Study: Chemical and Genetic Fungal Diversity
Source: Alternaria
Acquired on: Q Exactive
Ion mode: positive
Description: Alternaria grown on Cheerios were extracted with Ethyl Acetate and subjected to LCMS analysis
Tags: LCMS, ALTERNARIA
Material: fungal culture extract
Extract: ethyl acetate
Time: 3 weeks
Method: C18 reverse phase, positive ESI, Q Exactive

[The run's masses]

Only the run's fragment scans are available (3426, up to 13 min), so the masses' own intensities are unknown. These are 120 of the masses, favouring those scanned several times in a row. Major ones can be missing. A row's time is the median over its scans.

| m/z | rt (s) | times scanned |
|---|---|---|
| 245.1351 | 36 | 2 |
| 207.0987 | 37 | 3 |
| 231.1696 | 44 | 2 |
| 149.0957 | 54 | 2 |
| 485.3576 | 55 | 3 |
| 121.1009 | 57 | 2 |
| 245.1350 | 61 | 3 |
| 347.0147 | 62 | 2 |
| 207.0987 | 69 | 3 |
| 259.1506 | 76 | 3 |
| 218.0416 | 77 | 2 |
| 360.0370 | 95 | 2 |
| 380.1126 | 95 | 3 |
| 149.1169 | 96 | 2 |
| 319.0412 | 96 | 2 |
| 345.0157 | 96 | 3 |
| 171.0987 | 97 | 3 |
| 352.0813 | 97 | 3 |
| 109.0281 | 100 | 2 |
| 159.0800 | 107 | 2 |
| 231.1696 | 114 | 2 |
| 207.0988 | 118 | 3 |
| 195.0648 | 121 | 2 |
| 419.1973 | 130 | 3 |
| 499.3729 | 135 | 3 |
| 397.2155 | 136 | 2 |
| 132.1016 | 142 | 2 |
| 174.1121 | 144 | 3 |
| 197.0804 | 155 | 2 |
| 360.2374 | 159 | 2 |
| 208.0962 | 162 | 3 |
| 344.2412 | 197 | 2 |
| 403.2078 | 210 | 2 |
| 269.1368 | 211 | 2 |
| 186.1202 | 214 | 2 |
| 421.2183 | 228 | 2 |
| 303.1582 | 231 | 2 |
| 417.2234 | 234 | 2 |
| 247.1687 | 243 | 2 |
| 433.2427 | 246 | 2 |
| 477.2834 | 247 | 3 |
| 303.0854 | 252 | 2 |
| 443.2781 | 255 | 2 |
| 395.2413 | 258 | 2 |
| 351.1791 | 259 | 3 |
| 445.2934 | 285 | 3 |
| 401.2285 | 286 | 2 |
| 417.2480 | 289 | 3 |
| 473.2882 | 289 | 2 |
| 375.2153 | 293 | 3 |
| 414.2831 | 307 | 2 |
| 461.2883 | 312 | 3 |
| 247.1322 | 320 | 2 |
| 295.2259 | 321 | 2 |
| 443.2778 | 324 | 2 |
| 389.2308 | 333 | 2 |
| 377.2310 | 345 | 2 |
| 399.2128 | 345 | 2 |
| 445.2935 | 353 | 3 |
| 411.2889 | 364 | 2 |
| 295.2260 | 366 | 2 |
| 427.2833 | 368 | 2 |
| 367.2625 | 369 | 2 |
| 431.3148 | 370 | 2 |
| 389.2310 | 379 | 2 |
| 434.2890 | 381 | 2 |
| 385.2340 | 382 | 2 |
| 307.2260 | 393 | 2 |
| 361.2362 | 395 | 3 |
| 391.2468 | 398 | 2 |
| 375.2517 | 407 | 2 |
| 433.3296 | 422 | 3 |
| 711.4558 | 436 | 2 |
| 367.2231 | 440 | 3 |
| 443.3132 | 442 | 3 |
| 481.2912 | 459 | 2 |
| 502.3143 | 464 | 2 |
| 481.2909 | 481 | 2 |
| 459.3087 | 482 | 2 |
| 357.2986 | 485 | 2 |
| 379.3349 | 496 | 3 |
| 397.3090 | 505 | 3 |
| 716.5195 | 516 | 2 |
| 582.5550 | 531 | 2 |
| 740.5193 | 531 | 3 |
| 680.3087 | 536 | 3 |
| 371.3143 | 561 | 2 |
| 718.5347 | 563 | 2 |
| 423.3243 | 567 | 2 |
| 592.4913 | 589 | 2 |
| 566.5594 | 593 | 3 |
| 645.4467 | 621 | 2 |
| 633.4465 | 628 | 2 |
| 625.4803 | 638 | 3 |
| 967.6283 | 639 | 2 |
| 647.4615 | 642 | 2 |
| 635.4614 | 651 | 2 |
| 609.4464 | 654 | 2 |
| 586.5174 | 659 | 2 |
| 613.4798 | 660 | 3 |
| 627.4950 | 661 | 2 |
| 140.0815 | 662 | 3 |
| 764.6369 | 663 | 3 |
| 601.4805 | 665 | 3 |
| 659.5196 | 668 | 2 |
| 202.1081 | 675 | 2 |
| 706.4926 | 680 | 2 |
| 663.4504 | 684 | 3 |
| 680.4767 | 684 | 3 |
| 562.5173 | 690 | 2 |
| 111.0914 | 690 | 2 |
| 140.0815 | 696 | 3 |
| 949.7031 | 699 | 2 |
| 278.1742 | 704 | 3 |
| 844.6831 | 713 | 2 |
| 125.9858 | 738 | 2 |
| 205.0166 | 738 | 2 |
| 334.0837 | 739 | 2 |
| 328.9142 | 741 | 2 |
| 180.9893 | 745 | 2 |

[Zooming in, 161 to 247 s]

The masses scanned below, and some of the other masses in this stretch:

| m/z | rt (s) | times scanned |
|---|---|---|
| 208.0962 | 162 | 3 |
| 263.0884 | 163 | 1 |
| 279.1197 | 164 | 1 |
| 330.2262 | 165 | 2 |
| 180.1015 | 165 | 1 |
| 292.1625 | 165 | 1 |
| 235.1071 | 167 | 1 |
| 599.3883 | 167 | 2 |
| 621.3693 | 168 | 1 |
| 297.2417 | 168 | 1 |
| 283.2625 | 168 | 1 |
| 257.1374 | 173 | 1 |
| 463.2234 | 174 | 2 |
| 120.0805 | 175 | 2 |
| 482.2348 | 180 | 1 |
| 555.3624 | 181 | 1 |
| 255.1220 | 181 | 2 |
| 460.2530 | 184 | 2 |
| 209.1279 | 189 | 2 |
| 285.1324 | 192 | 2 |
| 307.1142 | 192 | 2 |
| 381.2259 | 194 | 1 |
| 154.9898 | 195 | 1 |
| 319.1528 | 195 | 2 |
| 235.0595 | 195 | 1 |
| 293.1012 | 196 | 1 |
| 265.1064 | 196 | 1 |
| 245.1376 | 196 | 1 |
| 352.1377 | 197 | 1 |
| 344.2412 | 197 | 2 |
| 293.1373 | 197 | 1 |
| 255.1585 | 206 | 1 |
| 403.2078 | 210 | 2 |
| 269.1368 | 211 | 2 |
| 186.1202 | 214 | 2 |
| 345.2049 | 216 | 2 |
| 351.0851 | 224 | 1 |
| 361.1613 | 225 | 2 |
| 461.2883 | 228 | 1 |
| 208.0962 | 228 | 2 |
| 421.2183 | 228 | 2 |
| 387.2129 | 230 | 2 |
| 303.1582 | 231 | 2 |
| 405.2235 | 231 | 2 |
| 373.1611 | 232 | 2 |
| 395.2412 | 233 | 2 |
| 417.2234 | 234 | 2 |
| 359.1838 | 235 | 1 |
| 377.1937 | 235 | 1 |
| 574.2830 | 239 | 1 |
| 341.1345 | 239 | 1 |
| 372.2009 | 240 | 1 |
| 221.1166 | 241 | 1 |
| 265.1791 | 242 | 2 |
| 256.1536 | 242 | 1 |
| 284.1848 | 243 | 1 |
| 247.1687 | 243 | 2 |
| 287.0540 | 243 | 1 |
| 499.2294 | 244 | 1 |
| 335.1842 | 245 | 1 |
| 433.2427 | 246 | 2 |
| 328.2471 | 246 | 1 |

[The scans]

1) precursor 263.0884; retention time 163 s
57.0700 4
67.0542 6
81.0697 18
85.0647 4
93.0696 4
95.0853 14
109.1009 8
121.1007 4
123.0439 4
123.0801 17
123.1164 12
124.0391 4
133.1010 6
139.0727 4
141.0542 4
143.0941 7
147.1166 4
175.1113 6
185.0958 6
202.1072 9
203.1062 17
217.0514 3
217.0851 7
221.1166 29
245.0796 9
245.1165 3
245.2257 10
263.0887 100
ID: Ion C12H16NaO5+, likely [M+Na]+ of C12H16O5; structure open. A better scan would help confirm this.
Annotated peaks:
m/z 57.0700 C4H9+
m/z 67.0542 C5H7+
m/z 81.0697 C6H9+
m/z 85.0647 C5H9O+
m/z 93.0696 C7H9+
m/z 95.0853 C7H11+
m/z 109.1009 C8H13+
m/z 123.0439 C7H7O2+
m/z 123.0801 C8H11O+
m/z 123.1164 C9H15+
m/z 133.1010 C10H13+
m/z 139.0727 C6H12NaO2+
m/z 141.0542 C7H9O3+
m/z 263.0887 C12H16NaO5+ precursor

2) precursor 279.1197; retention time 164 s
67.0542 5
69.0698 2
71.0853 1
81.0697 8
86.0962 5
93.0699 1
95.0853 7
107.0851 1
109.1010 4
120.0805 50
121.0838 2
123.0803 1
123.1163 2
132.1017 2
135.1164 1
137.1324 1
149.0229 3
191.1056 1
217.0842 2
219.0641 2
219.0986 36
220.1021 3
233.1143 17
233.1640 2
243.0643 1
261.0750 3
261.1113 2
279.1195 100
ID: Mass differences fit CH2O2 to 233.1143, C2H4O2 to 219.0986. Small ions: 120.0805 C8H10N+, 109.1010 C8H13+, 95.0853 C7H11+, 86.0962 C5H12N+, 81.0697 C6H9+, 67.0542 C5H7+.

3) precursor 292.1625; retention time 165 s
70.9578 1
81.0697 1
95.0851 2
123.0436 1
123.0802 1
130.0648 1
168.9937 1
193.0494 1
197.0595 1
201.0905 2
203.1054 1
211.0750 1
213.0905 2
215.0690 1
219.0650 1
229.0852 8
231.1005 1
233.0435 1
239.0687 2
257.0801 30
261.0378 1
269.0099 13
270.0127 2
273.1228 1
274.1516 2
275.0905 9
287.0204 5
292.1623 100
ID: Best ion formula, uncertain: C13H23N3NaO3+. Another ion of the same compound would help confirm this.

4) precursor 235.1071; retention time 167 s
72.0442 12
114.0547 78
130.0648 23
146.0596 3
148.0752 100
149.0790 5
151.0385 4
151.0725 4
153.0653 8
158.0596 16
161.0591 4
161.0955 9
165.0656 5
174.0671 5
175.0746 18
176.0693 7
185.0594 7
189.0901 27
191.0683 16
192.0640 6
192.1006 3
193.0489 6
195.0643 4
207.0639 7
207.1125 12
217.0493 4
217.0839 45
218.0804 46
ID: Tentatively N-[3-(2-formamidophenyl)-3-oxopropyl]acetamide, CC(=O)NCCC(=O)c1ccccc1NC=O or a related isomer (C12H14N2O3, [M+H]+).
Annotated peaks:
m/z 72.0442 C3H6NO+
m/z 114.0547 C5H8NO2+
m/z 130.0648 C9H8N+
m/z 148.0752 C9H10NO+
m/z 153.0653 C7H9N2O2+
m/z 158.0596 C10H8NO+
m/z 161.0955 C11H13O+
m/z 165.0656 C8H9N2O2+
m/z 175.0746 C11H11O2+
m/z 176.0693 C10H10NO2+
m/z 207.1125 C11H15N2O2+
m/z 218.0804 C12H12NO3+
Possible structures for C12H14N2O3 [M+H]+ (probability):
N-[3-(2-formamidophenyl)-3-oxopropyl]acetamide, CC(=O)NCCC(=O)c1ccccc1NC=O (38%)
none of these (62%)

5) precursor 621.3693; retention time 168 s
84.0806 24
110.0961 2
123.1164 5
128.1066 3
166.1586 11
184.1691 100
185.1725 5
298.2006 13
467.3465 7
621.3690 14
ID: Small ions: 166.1586 C11H20N+, 84.0806 C5H10N+.

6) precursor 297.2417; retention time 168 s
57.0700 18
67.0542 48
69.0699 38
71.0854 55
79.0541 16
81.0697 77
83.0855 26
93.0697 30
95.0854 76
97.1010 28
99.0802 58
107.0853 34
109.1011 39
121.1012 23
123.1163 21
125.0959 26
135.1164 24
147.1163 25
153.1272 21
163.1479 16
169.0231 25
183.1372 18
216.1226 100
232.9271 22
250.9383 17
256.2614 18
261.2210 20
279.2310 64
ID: Composition C18H33O3+; not identified further.
Annotated peaks:
m/z 57.0700 C4H9+
m/z 67.0542 C5H7+
m/z 69.0699 C5H9+
m/z 71.0854 C5H11+
m/z 79.0541 C6H7+
m/z 81.0697 C6H9+
m/z 83.0855 C6H11+
m/z 93.0697 C7H9+
m/z 95.0854 C7H11+
m/z 97.1010 C7H13+
m/z 99.0802 C6H11O+
m/z 107.0853 C8H11+
m/z 109.1011 C8H13+
m/z 123.1163 C9H15+
m/z 125.0959 C8H13O+
m/z 135.1164 C10H15+
m/z 147.1163 C11H15+
m/z 153.1272 C10H17O+
m/z 163.1479 C12H19+
m/z 183.1372 C11H19O2+
m/z 261.2210 C18H29O+
m/z 279.2310 C18H31O2+

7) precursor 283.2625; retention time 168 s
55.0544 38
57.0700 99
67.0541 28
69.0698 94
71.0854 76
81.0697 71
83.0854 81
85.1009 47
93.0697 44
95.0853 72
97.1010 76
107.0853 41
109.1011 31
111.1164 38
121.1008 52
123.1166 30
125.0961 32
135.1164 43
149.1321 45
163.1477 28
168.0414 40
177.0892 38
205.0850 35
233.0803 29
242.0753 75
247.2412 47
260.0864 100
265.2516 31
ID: Mass differences fit H2O to 265.2516, 2 H2O to 247.2412. Small ions: 125.0961 C8H13O+, 123.1166 C9H15+, 111.1164 C8H15+, 109.1011 C8H13+, 97.1010 C7H13+, 95.0853 C7H11+, 85.1009 C6H13+, 83.0854 C6H11+, 81.0697 C6H9+, 71.0854 C5H11+, 69.0698 C5H9+, 67.0541 C5H7+, 57.0700 C4H9+, 55.0544 C4H7+.

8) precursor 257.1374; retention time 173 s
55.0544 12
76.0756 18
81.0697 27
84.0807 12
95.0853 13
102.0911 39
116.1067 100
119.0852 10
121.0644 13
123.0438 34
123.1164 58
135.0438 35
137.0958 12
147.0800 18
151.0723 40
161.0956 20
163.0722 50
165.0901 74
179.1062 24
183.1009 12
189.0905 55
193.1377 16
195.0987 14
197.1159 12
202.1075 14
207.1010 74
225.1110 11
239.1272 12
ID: Mass differences fit H2O to 239.1272, CH4O to 225.1110, C2H4O2 to 197.1159, C6H10O5 to 95.0853. Small ions: 137.0958 C9H13O+, 123.1164 C9H15+, 123.0438 C7H7O2+, 121.0644 C8H9O+, 119.0852 C9H11+, 116.1067 C6H14NO+, 102.0911 C5H12NO+, 95.0853 C7H11+, 84.0807 C5H10N+, 81.0697 C6H9+, 76.0756 C3H10NO+, 55.0544 C4H7+.

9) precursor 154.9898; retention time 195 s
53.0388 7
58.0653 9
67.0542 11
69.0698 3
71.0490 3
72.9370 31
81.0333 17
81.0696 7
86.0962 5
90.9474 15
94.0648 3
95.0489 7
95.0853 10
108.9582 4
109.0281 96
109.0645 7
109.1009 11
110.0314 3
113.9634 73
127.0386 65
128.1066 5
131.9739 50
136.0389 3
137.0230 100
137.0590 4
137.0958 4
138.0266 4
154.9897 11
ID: Likely iron adduct ion: FeC4H7N2O+.

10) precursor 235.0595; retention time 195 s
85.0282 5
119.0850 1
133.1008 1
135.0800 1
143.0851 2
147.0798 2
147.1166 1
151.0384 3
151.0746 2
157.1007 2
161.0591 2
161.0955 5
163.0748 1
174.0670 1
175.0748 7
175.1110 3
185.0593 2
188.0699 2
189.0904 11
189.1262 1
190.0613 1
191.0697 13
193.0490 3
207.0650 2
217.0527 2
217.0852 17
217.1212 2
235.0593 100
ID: Ion C12H11O5+, likely [M+H]+ of C12H10O5; structure open.

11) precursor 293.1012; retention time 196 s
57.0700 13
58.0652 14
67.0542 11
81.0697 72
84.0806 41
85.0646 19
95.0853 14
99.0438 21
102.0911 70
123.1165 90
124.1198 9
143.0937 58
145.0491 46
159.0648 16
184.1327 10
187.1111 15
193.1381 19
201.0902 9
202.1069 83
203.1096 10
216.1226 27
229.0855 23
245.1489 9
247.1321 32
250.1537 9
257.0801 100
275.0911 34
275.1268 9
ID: Mass differences fit H2O to 275.0911, 2 H2O to 257.0801, CH2O2 + H2O to 229.0855. Small ions: 159.0648 C7H11O4+, 145.0491 C6H9O4+, 123.1165 C9H15+, 102.0911 C5H12NO+, 99.0438 C5H7O2+, 95.0853 C7H11+, 85.0646 C5H9O+, 84.0806 C5H10N+, 81.0697 C6H9+, 67.0542 C5H7+, 58.0652 C3H8N+, 57.0700 C4H9+.

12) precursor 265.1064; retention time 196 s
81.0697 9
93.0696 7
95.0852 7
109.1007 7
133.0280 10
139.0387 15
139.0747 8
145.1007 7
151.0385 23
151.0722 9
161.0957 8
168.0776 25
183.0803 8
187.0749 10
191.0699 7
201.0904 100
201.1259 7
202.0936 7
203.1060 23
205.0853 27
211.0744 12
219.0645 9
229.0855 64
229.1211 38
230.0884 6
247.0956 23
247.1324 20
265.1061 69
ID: Ion C14H17O5+, likely [M+H]+ of C14H16O5; structure open.
Annotated peaks:
m/z 81.0697 C6H9+
m/z 93.0696 C7H9+
m/z 95.0852 C7H11+
m/z 109.1007 C8H13+
m/z 133.0280 C8H5O2+
m/z 139.0387 C7H7O3+
m/z 139.0747 C8H11O2+
m/z 145.1007 C11H13+
m/z 151.0385 C8H7O3+
m/z 161.0957 C11H13O+
m/z 168.0776 C9H12O3+•
m/z 183.0803 C13H11O+
m/z 187.0749 C12H11O2+
m/z 191.0699 C11H11O3+
m/z 201.0904 C13H13O2+
m/z 203.1060 C13H15O2+
m/z 205.0853 C12H13O3+
m/z 211.0744 C14H11O2+
m/z 219.0645 C12H11O4+
m/z 229.0855 C14H13O3+
m/z 247.0956 C14H15O4+
m/z 265.1061 C14H17O5+ precursor

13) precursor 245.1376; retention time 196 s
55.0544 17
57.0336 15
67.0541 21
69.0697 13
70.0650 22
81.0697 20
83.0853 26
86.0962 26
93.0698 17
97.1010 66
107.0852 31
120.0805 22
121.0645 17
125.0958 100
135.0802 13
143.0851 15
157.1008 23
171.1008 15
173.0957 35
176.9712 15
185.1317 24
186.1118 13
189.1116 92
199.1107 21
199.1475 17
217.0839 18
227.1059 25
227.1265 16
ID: Mass differences fit H2O to 227.1265, C6H10O5 to 83.0853. Small ions: 171.1008 C9H15O3+, 125.0958 C8H13O+, 120.0805 C8H10N+, 107.0852 C8H11+, 97.1010 C7H13+, 93.0698 C7H9+, 86.0962 C5H12N+, 83.0853 C6H11+, 81.0697 C6H9+, 70.0650 C4H8N+, 69.0697 C5H9+, 67.0541 C5H7+, 57.0336 C3H5O+, 55.0544 C4H7+.

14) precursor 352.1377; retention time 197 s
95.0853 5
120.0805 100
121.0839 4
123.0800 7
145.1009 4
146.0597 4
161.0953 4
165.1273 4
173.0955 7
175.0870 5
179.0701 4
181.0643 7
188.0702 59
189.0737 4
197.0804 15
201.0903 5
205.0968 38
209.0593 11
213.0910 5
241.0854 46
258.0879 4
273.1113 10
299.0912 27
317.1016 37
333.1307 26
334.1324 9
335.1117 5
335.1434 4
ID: Best ion formula, uncertain: C17H22NO7+.
Annotated peaks:
m/z 95.0853 C7H11+
m/z 123.0800 C8H11O+
m/z 161.0953 C11H13O+
m/z 165.1273 C11H17O+
m/z 173.0955 C12H13O+
m/z 179.0701 C10H11O3+
m/z 181.0643 C13H9O+
m/z 188.0702 C11H10NO2+
m/z 197.0804 C10H13O4+
m/z 201.0903 C13H13O2+
m/z 209.0593 C14H9O2+
m/z 213.0910 C14H13O2+
m/z 241.0854 C15H13O3+
m/z 273.1113 C16H17O4+
m/z 299.0912 C17H15O5+
m/z 317.1016 C17H17O6+
m/z 335.1117 C17H19O7+

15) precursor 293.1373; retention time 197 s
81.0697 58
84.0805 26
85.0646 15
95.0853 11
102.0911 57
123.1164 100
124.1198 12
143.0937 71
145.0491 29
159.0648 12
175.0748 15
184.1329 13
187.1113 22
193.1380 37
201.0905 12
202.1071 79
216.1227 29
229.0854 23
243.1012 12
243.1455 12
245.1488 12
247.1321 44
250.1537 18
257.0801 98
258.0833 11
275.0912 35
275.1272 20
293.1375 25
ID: Mass differences fit H2O to 275.1272, CH2O2 to 247.1321. Small ions: 159.0648 C7H11O4+, 145.0491 C6H9O4+, 123.1164 C9H15+, 102.0911 C5H12NO+, 95.0853 C7H11+, 85.0646 C5H9O+, 84.0805 C5H10N+, 81.0697 C6H9+.

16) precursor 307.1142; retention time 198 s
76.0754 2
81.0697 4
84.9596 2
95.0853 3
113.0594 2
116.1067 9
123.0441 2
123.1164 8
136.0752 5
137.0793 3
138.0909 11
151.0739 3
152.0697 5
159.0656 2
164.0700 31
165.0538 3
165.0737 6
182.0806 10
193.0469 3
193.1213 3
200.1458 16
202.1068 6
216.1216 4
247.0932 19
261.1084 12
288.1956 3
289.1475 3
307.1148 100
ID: Composition C14H20NaO6+; not identified further. A better scan would help confirm this.

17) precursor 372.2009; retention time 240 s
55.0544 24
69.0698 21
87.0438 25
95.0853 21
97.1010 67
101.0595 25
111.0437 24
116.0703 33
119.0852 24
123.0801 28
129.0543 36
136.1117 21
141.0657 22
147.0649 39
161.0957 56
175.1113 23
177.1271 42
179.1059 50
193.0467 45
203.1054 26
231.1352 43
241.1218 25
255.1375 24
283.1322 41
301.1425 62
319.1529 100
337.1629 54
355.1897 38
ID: Best ion formula, uncertain: C18H30NO7+.
Annotated peaks:
m/z 55.0544 C4H7+
m/z 69.0698 C5H9+
m/z 87.0438 C4H7O2+
m/z 95.0853 C7H11+
m/z 97.1010 C7H13+
m/z 101.0595 C5H9O2+
m/z 111.0437 C6H7O2+
m/z 116.0703 C5H10NO2+
m/z 119.0852 C9H11+
m/z 123.0801 C8H11O+
m/z 129.0543 C6H9O3+
m/z 136.1117 C9H14N+
m/z 147.0649 C6H11O4+
m/z 161.0957 C11H13O+
m/z 175.1113 C12H15O+
m/z 177.1271 C12H17O+
m/z 179.1059 C11H15O2+
m/z 203.1054 C13H15O2+
m/z 241.1218 C16H17O2+
m/z 255.1375 C17H19O2+
m/z 283.1322 C18H19O3+
m/z 301.1425 C18H21O4+
m/z 319.1529 C18H23O5+
m/z 337.1629 C18H25O6+

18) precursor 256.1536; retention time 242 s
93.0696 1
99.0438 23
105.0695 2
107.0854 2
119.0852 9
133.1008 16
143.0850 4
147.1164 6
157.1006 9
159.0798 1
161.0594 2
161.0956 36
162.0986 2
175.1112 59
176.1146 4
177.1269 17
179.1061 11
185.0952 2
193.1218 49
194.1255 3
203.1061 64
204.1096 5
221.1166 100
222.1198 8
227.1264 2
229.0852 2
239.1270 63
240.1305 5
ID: Ion C13H22NO4+, likely [M+NH4]+ of C13H18O4; structure open.
Annotated peaks:
m/z 99.0438 C5H7O2+
m/z 119.0852 C9H11+
m/z 133.1008 C10H13+
m/z 147.1164 C11H15+
m/z 157.1006 C12H13+
m/z 161.0956 C11H13O+
m/z 175.1112 C12H15O+
m/z 177.1269 C12H17O+
m/z 179.1061 C11H15O2+
m/z 193.1218 C12H17O2+
m/z 203.1061 C13H15O2+
m/z 221.1166 C13H17O3+
m/z 239.1270 C13H19O4+
Possible structures for C13H18O4 [M+NH4]+ (probability):
CC12CCC(O)(CC=CC3CC(=O)OC3C1)O2 (6%)
CC12CCC(=O)C(CCC(=O)O)C1CCC2=O (5%)
none of these (89%)

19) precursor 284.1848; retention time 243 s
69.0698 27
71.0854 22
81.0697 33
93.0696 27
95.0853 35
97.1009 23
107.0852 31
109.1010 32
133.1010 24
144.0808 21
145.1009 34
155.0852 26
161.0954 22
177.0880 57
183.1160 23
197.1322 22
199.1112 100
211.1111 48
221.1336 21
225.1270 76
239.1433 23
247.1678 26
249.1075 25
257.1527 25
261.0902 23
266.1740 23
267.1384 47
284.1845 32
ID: Composition C15H26NO4+; not identified further.
Annotated peaks:
m/z 69.0698 C5H9+
m/z 71.0854 C5H11+
m/z 81.0697 C6H9+
m/z 93.0696 C7H9+
m/z 95.0853 C7H11+
m/z 97.1009 C7H13+
m/z 107.0852 C8H11+
m/z 109.1010 C8H13+
m/z 133.1010 C10H13+
m/z 145.1009 C11H13+
m/z 155.0852 C12H11+
m/z 183.1160 C14H15+
m/z 199.1112 C14H15O+
m/z 266.1740 C15H24NO3+
m/z 284.1845 C15H26NO4+ precursor

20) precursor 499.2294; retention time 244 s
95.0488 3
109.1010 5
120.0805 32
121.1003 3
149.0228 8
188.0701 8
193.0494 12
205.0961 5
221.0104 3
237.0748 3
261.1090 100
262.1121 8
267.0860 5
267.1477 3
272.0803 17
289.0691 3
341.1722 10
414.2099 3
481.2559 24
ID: Elutes with scan 18, and the two masses fit one molecule, C13H18O4, as [M+NH4]+ there and [2M+Na]+ here. Without that clue: Small ions: 120.0805 C8H10N+, 109.1010 C8H13+.

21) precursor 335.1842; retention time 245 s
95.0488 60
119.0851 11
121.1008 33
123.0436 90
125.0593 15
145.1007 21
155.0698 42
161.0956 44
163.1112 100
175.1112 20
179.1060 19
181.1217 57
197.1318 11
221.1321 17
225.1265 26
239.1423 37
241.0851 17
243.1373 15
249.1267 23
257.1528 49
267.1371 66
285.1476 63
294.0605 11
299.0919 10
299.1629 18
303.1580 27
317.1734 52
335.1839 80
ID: Composition C19H27O5+; not identified further.
Annotated peaks:
m/z 95.0488 C6H7O+
m/z 119.0851 C9H11+
m/z 123.0436 C7H7O2+
m/z 125.0593 C7H9O2+
m/z 145.1007 C11H13+
m/z 155.0698 C8H11O3+
m/z 161.0956 C11H13O+
m/z 163.1112 C11H15O+
m/z 175.1112 C12H15O+
m/z 179.1060 C11H15O2+
m/z 181.1217 C11H17O2+
m/z 197.1318 C15H17+
m/z 221.1321 C17H17+
m/z 225.1265 C16H17O+
m/z 239.1423 C17H19O+
m/z 243.1373 C16H19O2+
m/z 249.1267 C18H17O+
m/z 257.1528 C17H21O2+
m/z 267.1371 C18H19O2+
m/z 285.1476 C18H21O3+
m/z 299.1629 C19H23O3+
m/z 303.1580 C18H23O4+
m/z 317.1734 C19H25O4+
m/z 335.1839 C19H27O5+ precursor

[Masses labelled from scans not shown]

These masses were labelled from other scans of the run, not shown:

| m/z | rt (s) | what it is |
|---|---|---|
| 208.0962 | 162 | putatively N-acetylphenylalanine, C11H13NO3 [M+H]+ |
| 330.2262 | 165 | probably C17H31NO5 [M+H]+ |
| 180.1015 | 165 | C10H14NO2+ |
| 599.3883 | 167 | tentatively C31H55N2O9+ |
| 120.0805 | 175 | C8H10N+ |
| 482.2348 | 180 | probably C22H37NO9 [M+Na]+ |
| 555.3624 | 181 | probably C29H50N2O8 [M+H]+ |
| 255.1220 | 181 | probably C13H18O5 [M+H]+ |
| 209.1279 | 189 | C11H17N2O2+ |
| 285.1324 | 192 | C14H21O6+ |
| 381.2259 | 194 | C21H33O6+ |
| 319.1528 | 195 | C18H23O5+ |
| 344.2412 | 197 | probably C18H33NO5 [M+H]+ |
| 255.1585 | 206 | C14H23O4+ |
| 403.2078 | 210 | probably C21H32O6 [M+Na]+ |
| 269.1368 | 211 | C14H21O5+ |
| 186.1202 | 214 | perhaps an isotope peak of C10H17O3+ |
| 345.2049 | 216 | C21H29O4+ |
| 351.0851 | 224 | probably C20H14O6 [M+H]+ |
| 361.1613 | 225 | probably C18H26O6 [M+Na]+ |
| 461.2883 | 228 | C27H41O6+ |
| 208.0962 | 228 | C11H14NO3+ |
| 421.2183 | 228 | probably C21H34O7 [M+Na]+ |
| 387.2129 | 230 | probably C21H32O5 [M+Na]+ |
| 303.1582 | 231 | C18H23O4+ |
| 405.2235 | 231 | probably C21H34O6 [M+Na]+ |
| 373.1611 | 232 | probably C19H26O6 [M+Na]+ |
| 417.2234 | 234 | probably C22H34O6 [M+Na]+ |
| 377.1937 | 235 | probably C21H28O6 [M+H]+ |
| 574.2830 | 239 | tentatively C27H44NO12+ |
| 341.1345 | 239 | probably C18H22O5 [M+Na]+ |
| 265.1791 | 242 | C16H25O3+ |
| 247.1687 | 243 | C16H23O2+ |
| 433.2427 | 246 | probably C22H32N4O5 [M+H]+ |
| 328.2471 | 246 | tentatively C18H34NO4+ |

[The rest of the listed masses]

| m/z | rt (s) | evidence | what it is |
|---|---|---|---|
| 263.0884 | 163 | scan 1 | probably C12H16O5 [M+Na]+ |
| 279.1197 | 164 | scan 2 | unlabelled |
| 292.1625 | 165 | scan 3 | tentatively C13H23N3NaO3+ |
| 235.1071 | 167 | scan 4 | tentatively N-[3-(2-formamidophenyl)-3-oxopropyl]acetamide or an isomer, C12H14N2O3 [M+H]+ |
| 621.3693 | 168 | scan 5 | unlabelled |
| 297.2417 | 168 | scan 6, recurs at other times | C18H33O3+ (perhaps background, or a peak's tail) |
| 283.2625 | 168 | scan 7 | unlabelled |
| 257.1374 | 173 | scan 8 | unlabelled |
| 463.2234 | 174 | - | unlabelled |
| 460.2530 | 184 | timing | probably [M+H]+ of the molecule that gives 482.2348 (C22H37NO9) |
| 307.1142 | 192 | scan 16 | probably C14H20NaO6+ |
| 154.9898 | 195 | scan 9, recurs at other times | probably an iron adduct ion (perhaps background, or a peak's tail) |
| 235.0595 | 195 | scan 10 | probably C12H10O5 [M+H]+ |
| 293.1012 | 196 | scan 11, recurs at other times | unlabelled (perhaps background, or a peak's tail) |
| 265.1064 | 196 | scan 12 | probably C14H16O5 [M+H]+ |
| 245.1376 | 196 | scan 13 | unlabelled |
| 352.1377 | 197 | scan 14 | tentatively C17H22NO7+ |
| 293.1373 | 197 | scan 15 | unlabelled |
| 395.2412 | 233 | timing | probably [M+H]+ of the molecule that gives 417.2234 (C22H34O6) |
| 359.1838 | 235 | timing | probably [M+H-H2O]+ of the molecule that gives 377.1937 (C21H28O6) |
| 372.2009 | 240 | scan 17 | tentatively C18H30NO7+ |
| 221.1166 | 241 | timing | probably [M+H-H2O]+ of the molecule that gives 256.1536 (C13H18O4) |
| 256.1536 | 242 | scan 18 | probably C13H18O4 [M+NH4]+ |
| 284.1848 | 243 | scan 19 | C15H26NO4+ |
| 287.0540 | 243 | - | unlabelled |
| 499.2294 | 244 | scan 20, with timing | probably [2M+Na]+ of the molecule that gives 256.1536 (C13H18O4) |
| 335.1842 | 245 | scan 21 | C19H27O5+ |

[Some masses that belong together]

- At 180 s, 2 masses probably come from one molecule, C22H37NO9: 482.2348 [M+Na]+ and 460.2530 [M+H]+.
- At 234 s, 2 masses probably come from one molecule, C22H34O6: 417.2234 [M+Na]+ and 395.2412 [M+H]+.
- At 235 s, 2 masses probably come from one molecule, C21H28O6: 377.1937 [M+H]+ and 359.1838 [M+H-H2O]+.
- At 242 s, 3 masses probably come from one molecule, C13H18O4: 256.1536 [M+NH4]+, 221.1166 [M+H-H2O]+ and 499.2294 [2M+Na]+.